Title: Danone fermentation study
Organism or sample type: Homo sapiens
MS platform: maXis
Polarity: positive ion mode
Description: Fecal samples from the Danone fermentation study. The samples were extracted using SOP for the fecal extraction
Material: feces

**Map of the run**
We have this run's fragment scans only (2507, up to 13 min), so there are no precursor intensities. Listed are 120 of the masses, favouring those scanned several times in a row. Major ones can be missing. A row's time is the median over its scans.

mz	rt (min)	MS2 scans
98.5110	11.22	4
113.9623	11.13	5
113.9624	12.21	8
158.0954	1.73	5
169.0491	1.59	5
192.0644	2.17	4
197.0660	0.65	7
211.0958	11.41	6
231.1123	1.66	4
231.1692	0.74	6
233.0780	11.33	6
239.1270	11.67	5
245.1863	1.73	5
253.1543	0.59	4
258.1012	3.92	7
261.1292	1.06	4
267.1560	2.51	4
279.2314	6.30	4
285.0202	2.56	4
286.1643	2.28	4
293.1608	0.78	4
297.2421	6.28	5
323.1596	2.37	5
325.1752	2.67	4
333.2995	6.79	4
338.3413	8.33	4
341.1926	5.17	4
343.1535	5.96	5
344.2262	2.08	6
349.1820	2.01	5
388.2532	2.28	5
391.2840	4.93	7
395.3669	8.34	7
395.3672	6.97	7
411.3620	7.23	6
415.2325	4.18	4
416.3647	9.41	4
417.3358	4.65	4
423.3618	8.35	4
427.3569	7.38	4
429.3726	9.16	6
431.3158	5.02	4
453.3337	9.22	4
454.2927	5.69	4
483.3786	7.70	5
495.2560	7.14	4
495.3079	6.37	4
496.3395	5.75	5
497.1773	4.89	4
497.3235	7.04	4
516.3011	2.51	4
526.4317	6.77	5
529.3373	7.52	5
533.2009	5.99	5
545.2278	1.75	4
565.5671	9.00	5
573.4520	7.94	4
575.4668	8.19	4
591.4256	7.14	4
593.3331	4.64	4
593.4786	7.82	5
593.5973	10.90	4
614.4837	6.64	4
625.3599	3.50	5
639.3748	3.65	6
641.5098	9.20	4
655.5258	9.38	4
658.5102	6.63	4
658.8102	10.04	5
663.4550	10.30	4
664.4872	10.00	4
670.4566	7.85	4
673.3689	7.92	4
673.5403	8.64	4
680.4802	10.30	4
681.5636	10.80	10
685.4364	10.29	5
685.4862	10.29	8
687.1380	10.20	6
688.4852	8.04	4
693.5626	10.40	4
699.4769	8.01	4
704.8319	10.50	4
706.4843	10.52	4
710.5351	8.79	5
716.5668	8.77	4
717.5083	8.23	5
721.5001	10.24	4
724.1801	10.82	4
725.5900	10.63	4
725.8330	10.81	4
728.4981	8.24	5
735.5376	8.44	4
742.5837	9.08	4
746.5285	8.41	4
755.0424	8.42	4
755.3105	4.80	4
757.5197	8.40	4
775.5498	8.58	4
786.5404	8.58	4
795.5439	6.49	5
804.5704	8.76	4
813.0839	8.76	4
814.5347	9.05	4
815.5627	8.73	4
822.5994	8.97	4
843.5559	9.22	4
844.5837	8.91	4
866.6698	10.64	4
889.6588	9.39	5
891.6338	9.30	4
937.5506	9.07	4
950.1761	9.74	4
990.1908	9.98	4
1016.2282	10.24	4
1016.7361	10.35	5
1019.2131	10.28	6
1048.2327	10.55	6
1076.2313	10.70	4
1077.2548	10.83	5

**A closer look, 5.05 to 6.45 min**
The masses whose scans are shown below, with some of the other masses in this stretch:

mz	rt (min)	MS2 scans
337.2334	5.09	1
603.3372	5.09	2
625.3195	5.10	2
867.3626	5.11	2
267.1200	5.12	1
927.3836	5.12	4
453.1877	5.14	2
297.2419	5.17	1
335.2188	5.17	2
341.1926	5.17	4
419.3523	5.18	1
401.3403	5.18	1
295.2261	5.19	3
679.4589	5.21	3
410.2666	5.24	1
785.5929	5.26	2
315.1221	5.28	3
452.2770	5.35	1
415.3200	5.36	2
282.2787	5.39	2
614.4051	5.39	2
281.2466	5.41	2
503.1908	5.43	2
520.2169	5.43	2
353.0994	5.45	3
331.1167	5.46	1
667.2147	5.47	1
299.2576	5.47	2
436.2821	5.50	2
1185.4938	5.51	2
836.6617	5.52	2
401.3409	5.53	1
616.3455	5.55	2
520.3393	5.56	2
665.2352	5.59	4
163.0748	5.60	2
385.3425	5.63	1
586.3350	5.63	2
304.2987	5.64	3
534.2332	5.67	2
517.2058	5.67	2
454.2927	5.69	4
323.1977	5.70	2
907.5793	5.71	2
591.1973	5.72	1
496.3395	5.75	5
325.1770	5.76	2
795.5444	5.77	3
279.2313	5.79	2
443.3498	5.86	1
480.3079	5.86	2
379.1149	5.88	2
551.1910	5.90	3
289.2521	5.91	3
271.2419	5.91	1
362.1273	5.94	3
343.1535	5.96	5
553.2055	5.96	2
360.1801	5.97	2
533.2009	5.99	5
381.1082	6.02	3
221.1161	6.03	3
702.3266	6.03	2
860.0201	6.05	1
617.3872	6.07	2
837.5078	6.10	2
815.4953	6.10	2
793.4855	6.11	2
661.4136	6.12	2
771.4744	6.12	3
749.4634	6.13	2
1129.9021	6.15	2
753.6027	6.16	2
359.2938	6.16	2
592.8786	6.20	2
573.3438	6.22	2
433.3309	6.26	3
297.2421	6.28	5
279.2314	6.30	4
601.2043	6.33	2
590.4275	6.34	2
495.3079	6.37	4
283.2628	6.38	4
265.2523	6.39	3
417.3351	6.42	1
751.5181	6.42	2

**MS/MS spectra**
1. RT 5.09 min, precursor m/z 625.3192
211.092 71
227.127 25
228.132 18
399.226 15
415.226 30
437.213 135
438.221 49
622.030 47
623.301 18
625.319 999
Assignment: Ion formula probably C30H50NaO12+. This scan alone may not settle the call. (p = 0.80).
Peaks:
625.319: C30H50NaO12+ precursor
227.127: C12H19O4+
211.092: C9H16NaO4+
Chance of each structure for C30H50O12 [M+Na]+:
CC(CC(=O)O)OC1OC(COC(=O)C(C)(C)C)C(OC(=O)C(C)(C)C)C(OC(=O)C(C)(C)C)C1OC(=O)C(C)(C)C: 0.14
other: 0.86

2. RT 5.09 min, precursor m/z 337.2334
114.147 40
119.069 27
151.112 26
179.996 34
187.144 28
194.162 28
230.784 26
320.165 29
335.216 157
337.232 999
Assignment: Ion formula probably C18H34NaO4+. This scan alone may not settle the call.

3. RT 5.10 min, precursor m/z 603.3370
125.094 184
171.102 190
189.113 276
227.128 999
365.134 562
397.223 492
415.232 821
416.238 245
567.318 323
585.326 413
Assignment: Composition C30H51O12+; not identified further. This scan alone may not settle the call.

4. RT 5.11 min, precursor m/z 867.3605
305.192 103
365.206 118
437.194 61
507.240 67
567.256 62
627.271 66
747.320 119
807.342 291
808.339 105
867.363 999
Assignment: Ion formula probably C40H60NaO19+. This scan alone may not settle the call. (p = 0.71).
Peaks:
867.363: C40H60NaO19+ precursor
807.342: C40H55O17+
627.271: C32H44NaO11+
567.256: C30H40NaO9+
437.194: C26H29O6+
365.206: C22H30NaO3+

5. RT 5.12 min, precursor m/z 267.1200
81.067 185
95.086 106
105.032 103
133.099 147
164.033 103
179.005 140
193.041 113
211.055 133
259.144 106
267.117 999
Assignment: Ion formula probably C12H20NaO5+.

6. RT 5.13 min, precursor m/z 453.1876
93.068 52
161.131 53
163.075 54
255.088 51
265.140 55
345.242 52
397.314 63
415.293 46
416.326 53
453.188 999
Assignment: Ion formula probably C24H30NaO7+. This ion alone may not settle the call.

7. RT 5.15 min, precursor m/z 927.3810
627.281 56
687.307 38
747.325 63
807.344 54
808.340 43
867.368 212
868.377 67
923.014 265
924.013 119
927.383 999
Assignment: Unassigned.

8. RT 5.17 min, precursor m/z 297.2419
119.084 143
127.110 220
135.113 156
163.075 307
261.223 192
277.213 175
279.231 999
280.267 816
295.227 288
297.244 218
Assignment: Composition C18H33O3+; not identified further.

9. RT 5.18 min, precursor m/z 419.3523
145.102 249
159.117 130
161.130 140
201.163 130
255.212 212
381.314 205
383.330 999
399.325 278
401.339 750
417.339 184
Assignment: Composition C27H47O3+; not identified further. (p = 0.97).
Peaks:
401.339: C27H45O2+
383.330: C27H43O+
201.163: C15H21+
159.117: C12H15+
Chance of each structure for C27H46O3 [M+H]+:
16alpha,27-dihydroxycholesterol, CC(CO)CCCC(C)C1C(O)CC2C3CC=C4CC(O)CCC4(C)C3CCC21C: 0.12
17alpha,20-dihydroxycholesterol, CC(C)CCCC(C)(O)C1(O)CCC2C3CC=C4CC(O)CCC4(C)C3CCC21C: 0.06
24S,25-dihydroxycholesterol, CC(CCC(O)C(C)(C)O)C1CCC2C3CC=C4CC(O)CCC4(C)C3CCC12C: 0.06
7alpha,12alpha-dihydroxy-5beta-cholestan-3-one, CC(C)CCCC(C)C1CCC2C3C(O)CC4CC(=O)CCC4(C)C3CC(O)C12C: 0.03
other: 0.73

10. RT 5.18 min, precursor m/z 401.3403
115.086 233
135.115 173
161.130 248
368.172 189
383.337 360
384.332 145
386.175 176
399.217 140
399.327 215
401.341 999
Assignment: Ion formula probably C27H45O2+. Much of the strong signal is not assigned to this ion.

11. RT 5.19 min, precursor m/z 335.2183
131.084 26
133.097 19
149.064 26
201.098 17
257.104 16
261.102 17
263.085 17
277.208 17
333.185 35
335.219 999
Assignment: Ion formula probably C18H32NaO4+. This scan alone may not settle the call.

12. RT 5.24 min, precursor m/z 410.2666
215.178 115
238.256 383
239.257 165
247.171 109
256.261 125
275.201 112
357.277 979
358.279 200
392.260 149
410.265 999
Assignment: Composition C19H41NO6P+; not identified further. This scan alone may not settle the call.

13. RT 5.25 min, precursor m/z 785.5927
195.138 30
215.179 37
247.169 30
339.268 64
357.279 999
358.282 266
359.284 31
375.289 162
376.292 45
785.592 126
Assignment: Composition C48H81O8+; not identified further. (p = 1.00).
Peaks:
785.592: C48H81O8+ precursor
375.289: C24H39O3+
357.279: C24H37O2+
339.268: C24H35O+

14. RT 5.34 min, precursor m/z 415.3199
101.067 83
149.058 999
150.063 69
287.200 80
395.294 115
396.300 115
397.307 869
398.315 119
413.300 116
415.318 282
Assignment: Composition C27H43O3+; not identified further. (p = 1.00).
Peaks:
415.318: C27H43O3+ precursor
398.315: C27H42O2+•
397.307: C27H41O2+
396.300: C27H40O2+•
287.200: C19H27O2+
149.058: C9H9O2+

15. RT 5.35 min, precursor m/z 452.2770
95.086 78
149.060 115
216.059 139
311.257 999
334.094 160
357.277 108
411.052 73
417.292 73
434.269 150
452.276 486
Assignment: Level 3: LPE 16:1 | C21H42NO7P | [M+H]+. Double-bond position and branching are not determined.
Peaks:
452.276: C21H43NO7P+ precursor
311.257: C19H35O3+

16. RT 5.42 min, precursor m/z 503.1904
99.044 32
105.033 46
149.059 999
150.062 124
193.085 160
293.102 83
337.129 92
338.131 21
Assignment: Likely formula C26H30O10 ([M+H]+, ion C26H31O10+). (p = 0.99). Likely class: Benzene and substituted derivatives.
Peaks:
293.102: C15H17O6+
193.085: C11H13O3+
149.059: C9H9O2+
105.033: C7H5O+
Chance of each structure for C26H30O10 [M+H]+:
O=C(CCC(=O)OCCOCCOC(=O)c1ccccc1)OCCOCCOC(=O)c1ccccc1 (in silico): 0.22
other: 0.78

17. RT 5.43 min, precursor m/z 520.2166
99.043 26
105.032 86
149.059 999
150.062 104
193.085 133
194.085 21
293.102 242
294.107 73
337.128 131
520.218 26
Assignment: Appears at about the same time as scan 16, and the two masses fit one molecule, C26H30O10, as [M+H]+ there and [M+NH4]+ here. That would make the ion C26H34NO10+.
Peaks:
520.218: C26H34NO10+ precursor
337.128: C17H21O7+
293.102: C15H17O6+
193.085: C11H13O3+
149.059: C9H9O2+
105.032: C7H5O+
Chance of each structure for C26H30O10 [M+NH4]+:
O=C(CCC(=O)OCCOCCOC(=O)c1ccccc1)OCCOCCOC(=O)c1ccccc1 (in silico): 0.23
other: 0.77

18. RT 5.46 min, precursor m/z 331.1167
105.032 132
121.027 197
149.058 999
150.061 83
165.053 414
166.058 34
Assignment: Likely formula C18H18O6 ([M+H]+, ion C18H19O6+). (p = 1.00).
Peaks:
165.053: C9H9O3+
149.058: C9H9O2+
121.027: C7H5O2+
105.032: C7H5O+
Chance of each structure for C18H18O6 [M+H]+:
O=C(OCCOCCOC(=O)c1ccc(O)cc1)c1ccccc1 (in silico): 0.17
O=C(OCCOCCOC(=O)c1ccccc1O)c1ccccc1 (in silico): 0.06
other: 0.77

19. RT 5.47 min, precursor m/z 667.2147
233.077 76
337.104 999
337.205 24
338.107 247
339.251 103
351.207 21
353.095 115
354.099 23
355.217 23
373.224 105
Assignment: Precursor ion composition C23H44N2O16PS+; no structure assigned.
Peaks:
373.224: C18H34N2O4P+
339.251: C20H35O4+
233.077: C6H18O7P+

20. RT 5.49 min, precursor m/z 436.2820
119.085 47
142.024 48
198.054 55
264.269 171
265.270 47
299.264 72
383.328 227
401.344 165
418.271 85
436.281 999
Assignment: Ion formula probably C21H43NO6P+.

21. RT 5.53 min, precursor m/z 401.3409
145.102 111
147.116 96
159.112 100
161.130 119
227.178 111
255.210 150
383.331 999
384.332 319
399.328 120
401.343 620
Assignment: By mass alone: 147.116 C11H15+.

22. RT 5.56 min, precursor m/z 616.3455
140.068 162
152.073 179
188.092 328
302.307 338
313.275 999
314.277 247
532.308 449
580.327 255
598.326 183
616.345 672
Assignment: Likely formula C27H54NO12P ([M+H]+, ion C27H55NO12P+). (p = 0.83).
Peaks:
616.345: C27H55NO12P+ precursor
313.275: C22H35N+•
188.092: C8H14NO4+
Chance of each structure for C27H54NO12P [M+H]+:
CCCCCCCCCCCCCCCC(=O)OCC(O)COP(=O)(O)OCCNCC1(O)OCC(O)C(O)C1O: 0.34
CCCCCCCCCCCCCCCC(=O)OC(CO)COP(=O)(O)OCCNCC1(O)OCC(O)C(O)C1O: 0.12
other: 0.54

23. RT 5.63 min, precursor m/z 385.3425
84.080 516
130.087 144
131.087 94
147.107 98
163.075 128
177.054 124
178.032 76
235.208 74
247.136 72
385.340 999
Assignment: Ion formula probably C22H45N2O3+.

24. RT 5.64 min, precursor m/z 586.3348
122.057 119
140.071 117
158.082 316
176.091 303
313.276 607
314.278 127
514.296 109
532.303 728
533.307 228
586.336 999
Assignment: Likely formula C26H52NO11P ([M+H]+, ion C26H53NO11P+). (p = 0.77).
Peaks:
532.303: C26H47NO8P+
313.276: C22H35N+•
176.091: C7H14NO4+

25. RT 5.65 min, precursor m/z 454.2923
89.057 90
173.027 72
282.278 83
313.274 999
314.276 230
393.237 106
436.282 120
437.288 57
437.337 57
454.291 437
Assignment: Level 3: LPE 16:0 | C21H44NO7P | [M+H]+.
Peaks:
454.291: C21H45NO7P+ precursor
393.237: C19H38O6P+
282.278: C18H36NO+

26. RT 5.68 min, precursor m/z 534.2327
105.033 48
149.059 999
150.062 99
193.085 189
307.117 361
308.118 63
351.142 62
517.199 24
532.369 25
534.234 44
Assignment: Likely formula C27H32O10 ([M+NH4]+, ion C27H36NO10+). (p = 0.98). Likely class: Benzene and substituted derivatives.
Peaks:
534.234: C27H36NO10+ precursor
351.142: C18H23O7+
307.117: C16H19O6+
193.085: C11H13O3+
149.059: C9H9O2+
105.033: C7H5O+
Chance of each structure for C27H32O10 [M+NH4]+:
O=C(CCCC(=O)OCCOCCOC(=O)c1ccccc1)OCCOCCOC(=O)c1ccccc1 (in silico): 0.20
other: 0.80

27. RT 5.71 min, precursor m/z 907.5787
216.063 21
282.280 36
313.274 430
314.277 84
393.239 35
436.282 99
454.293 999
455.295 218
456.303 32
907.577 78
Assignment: Elutes with scan 25, and the two masses fit one molecule, C21H44NO7P, as [M+H]+ there and [2M+H]+ here. So this ion is probably C42H89N2O14P2+.
Peaks:
907.577: C42H89N2O14P2+ precursor
454.293: C28H40NO4+

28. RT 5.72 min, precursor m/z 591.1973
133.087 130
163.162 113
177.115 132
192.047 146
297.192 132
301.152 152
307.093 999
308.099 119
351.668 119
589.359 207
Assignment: Ion formula probably C34H32NaO8+. This scan alone may not settle the call.

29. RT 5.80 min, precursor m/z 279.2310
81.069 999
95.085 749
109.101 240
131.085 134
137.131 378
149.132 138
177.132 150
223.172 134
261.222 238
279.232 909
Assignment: Composition C18H31O2+; not identified further. (p = 1.00). Likely class: Fatty Acyls.
Peaks:
279.232: C18H31O2+ precursor
149.132: C11H17+
137.131: C10H17+
131.085: C10H11+
109.101: C8H13+
95.085: C7H11+
81.069: C6H9+

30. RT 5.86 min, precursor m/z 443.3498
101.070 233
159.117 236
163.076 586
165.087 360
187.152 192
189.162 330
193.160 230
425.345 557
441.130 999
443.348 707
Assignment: Ion formula probably C29H47O3+. This scan alone may not settle the call.

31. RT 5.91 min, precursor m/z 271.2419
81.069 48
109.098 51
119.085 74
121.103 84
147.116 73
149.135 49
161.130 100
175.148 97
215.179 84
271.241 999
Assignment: Composition C20H31+; not identified further.

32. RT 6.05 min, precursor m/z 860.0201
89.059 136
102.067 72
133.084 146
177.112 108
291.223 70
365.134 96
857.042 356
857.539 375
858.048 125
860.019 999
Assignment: By mass alone: 89.059 C4H9O2+. Possible markers: 89.059 (polyethylene glycol unit).

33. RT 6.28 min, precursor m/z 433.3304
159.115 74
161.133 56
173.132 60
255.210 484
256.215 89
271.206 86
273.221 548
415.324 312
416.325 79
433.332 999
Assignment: Composition C27H45O4+; not identified further. This scan alone may not settle the call. (p = 0.97).
Peaks:
433.332: C27H45O4+ precursor
273.221: C19H29O+
255.210: C19H27+
173.132: C13H17+
Chance of each structure for C27H44O4 [M+H]+:
CC1COC(C2(O)OC3CC4C5CCC6CC(O)CCC6(C)C5CCC4(C)C3C2C)C1: 0.13
CC1COC2(OC3CC4C5CCC6CC(O)CCC6(C)C5CCC4(C)C3C2C)C1CO: 0.10
Barbourgenin, CC1C2C(CC3C4CCC5CC(O)CCC5(C)C4CCC32C)OC12CCC(CO)CO2: 0.04
CC1COC2(OC3CC4C5CCC6CC(O)CCC6(C)C5CCC4(C)C3C2C)C(O)C1: 0.04
other: 0.69

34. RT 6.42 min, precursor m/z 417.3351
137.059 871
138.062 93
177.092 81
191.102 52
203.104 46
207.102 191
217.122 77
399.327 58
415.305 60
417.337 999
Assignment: Ranked ion formulas (unconfirmed): C27H45O3+ 0.70. If C27H45O3+: assigned product ions: 217.122 C14H17O2+, 137.059 C8H9O2+.

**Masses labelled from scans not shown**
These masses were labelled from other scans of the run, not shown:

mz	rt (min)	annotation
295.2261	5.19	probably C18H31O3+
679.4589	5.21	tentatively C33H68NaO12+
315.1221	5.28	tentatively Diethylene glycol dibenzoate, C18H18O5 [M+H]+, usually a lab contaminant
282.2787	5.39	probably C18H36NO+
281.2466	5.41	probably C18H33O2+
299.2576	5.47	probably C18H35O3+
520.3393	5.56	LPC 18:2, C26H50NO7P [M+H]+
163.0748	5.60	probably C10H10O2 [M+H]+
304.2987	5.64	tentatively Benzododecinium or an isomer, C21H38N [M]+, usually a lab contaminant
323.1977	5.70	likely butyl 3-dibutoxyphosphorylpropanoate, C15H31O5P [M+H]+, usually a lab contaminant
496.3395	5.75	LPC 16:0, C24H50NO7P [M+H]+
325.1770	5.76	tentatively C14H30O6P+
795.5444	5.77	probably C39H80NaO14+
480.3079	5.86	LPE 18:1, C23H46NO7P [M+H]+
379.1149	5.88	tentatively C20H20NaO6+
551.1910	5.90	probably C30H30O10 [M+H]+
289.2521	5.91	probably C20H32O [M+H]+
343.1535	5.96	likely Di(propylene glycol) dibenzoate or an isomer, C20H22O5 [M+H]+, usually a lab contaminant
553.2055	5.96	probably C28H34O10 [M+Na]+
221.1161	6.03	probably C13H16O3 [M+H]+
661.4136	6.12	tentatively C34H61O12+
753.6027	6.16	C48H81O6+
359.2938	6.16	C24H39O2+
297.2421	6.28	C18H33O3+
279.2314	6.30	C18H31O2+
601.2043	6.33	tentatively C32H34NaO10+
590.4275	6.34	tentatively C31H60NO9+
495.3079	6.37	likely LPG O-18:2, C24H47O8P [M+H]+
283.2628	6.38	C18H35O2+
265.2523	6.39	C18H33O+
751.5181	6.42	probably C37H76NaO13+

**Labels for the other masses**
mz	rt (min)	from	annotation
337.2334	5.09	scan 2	tentatively C18H34NaO4+
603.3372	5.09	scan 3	probably C30H51O12+
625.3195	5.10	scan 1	tentatively C30H50NaO12+
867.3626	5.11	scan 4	tentatively C40H60NaO19+
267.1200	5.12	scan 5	tentatively C12H20NaO5+
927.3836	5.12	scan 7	no label
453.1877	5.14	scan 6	tentatively C24H30NaO7+
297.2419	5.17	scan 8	probably C18H33O3+
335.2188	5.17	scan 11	tentatively C18H32NaO4+
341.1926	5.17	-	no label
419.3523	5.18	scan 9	C27H47O3+
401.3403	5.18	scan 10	tentatively C27H45O2+ (the spectrum may be mixed)
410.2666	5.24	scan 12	probably C19H41NO6P+
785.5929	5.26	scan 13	C48H81O8+
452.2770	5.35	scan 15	LPE 16:1, C21H42NO7P [M+H]+
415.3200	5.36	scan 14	C27H43O3+
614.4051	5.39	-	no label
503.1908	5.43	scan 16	probably C26H30O10 [M+H]+
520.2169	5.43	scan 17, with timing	probably [M+NH4]+ of the molecule that gives 503.1908 (C26H30O10)
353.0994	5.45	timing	probably [M+Na]+ of the molecule that gives 331.1167 (C18H18O6)
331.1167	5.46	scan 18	probably C18H18O6 [M+H]+
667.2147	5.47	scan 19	C23H44N2O16PS+
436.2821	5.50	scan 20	tentatively C21H43NO6P+
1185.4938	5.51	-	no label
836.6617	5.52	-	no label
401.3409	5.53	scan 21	no label
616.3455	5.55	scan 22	probably C27H54NO12P [M+H]+
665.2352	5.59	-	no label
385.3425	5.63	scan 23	tentatively C22H45N2O3+
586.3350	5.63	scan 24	probably C26H52NO11P [M+H]+
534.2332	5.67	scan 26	probably C27H32O10 [M+NH4]+
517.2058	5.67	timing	probably [M+H]+ of the molecule that gives 534.2332 (C27H32O10)
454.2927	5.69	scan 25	LPE 16:0, C21H44NO7P [M+H]+
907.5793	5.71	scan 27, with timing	probably [2M+H]+ of the molecule that gives 454.2927 (LPE 16:0)
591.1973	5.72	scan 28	tentatively C34H32NaO8+
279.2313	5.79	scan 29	C18H31O2+
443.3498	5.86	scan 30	tentatively C29H47O3+
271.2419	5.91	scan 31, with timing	probably [M+H-H2O]+ of the molecule that gives 289.2521 (C20H32O)
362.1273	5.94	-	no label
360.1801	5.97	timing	probably [M+NH4]+ of the molecule that gives 343.1535 (likely Di(propylene glycol) dibenzoate or an isomer), usually a lab contaminant
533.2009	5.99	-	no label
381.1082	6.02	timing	probably [M+K]+ of the molecule that gives 343.1535 (likely Di(propylene glycol) dibenzoate or an isomer), usually a lab contaminant
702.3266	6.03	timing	probably [2M+NH4]+ of the molecule that gives 343.1535 (likely Di(propylene glycol) dibenzoate or an isomer), usually a lab contaminant
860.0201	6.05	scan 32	no label
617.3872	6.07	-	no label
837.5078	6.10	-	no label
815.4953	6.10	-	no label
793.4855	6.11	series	probably a PEG-type polymer or detergent, in a series with steps of C2H4O
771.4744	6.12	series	probably a PEG-type polymer or detergent, in a series with steps of C2H4O
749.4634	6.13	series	probably a PEG-type polymer or detergent, in a series with steps of C2H4O
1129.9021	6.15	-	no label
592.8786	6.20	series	probably a PEG-type polymer or detergent, in a series with steps of C2H4O
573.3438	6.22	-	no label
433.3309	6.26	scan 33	probably C27H45O4+
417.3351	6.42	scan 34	no label

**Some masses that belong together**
- At 5.43 min, 2 masses probably come from one molecule, C26H30O10: 503.1908 [M+H]+ and 520.2169 [M+NH4]+.
- At 5.46 min, 2 masses probably come from one molecule, C18H18O6: 331.1167 [M+H]+ and 353.0994 [M+Na]+.
- At 5.67 min, 2 masses probably come from one molecule, C27H32O10: 534.2332 [M+NH4]+ and 517.2058 [M+H]+.
- At 5.69 min, 2 masses probably come from one molecule, LPE 16:0 (C21H44NO7P): 454.2927 [M+H]+ and 907.5793 [2M+H]+.
- At 5.91 min, 2 masses probably come from one molecule, C20H32O: 289.2521 [M+H]+ and 271.2419 [M+H-H2O]+.
- At 5.96 min, 4 masses probably come from one molecule, likely Di(propylene glycol) dibenzoate or an isomer (C20H22O5), usually a lab contaminant: 343.1535 [M+H]+, 360.1801 [M+NH4]+, 381.1082 [M+K]+ and 702.3266 [2M+NH4]+.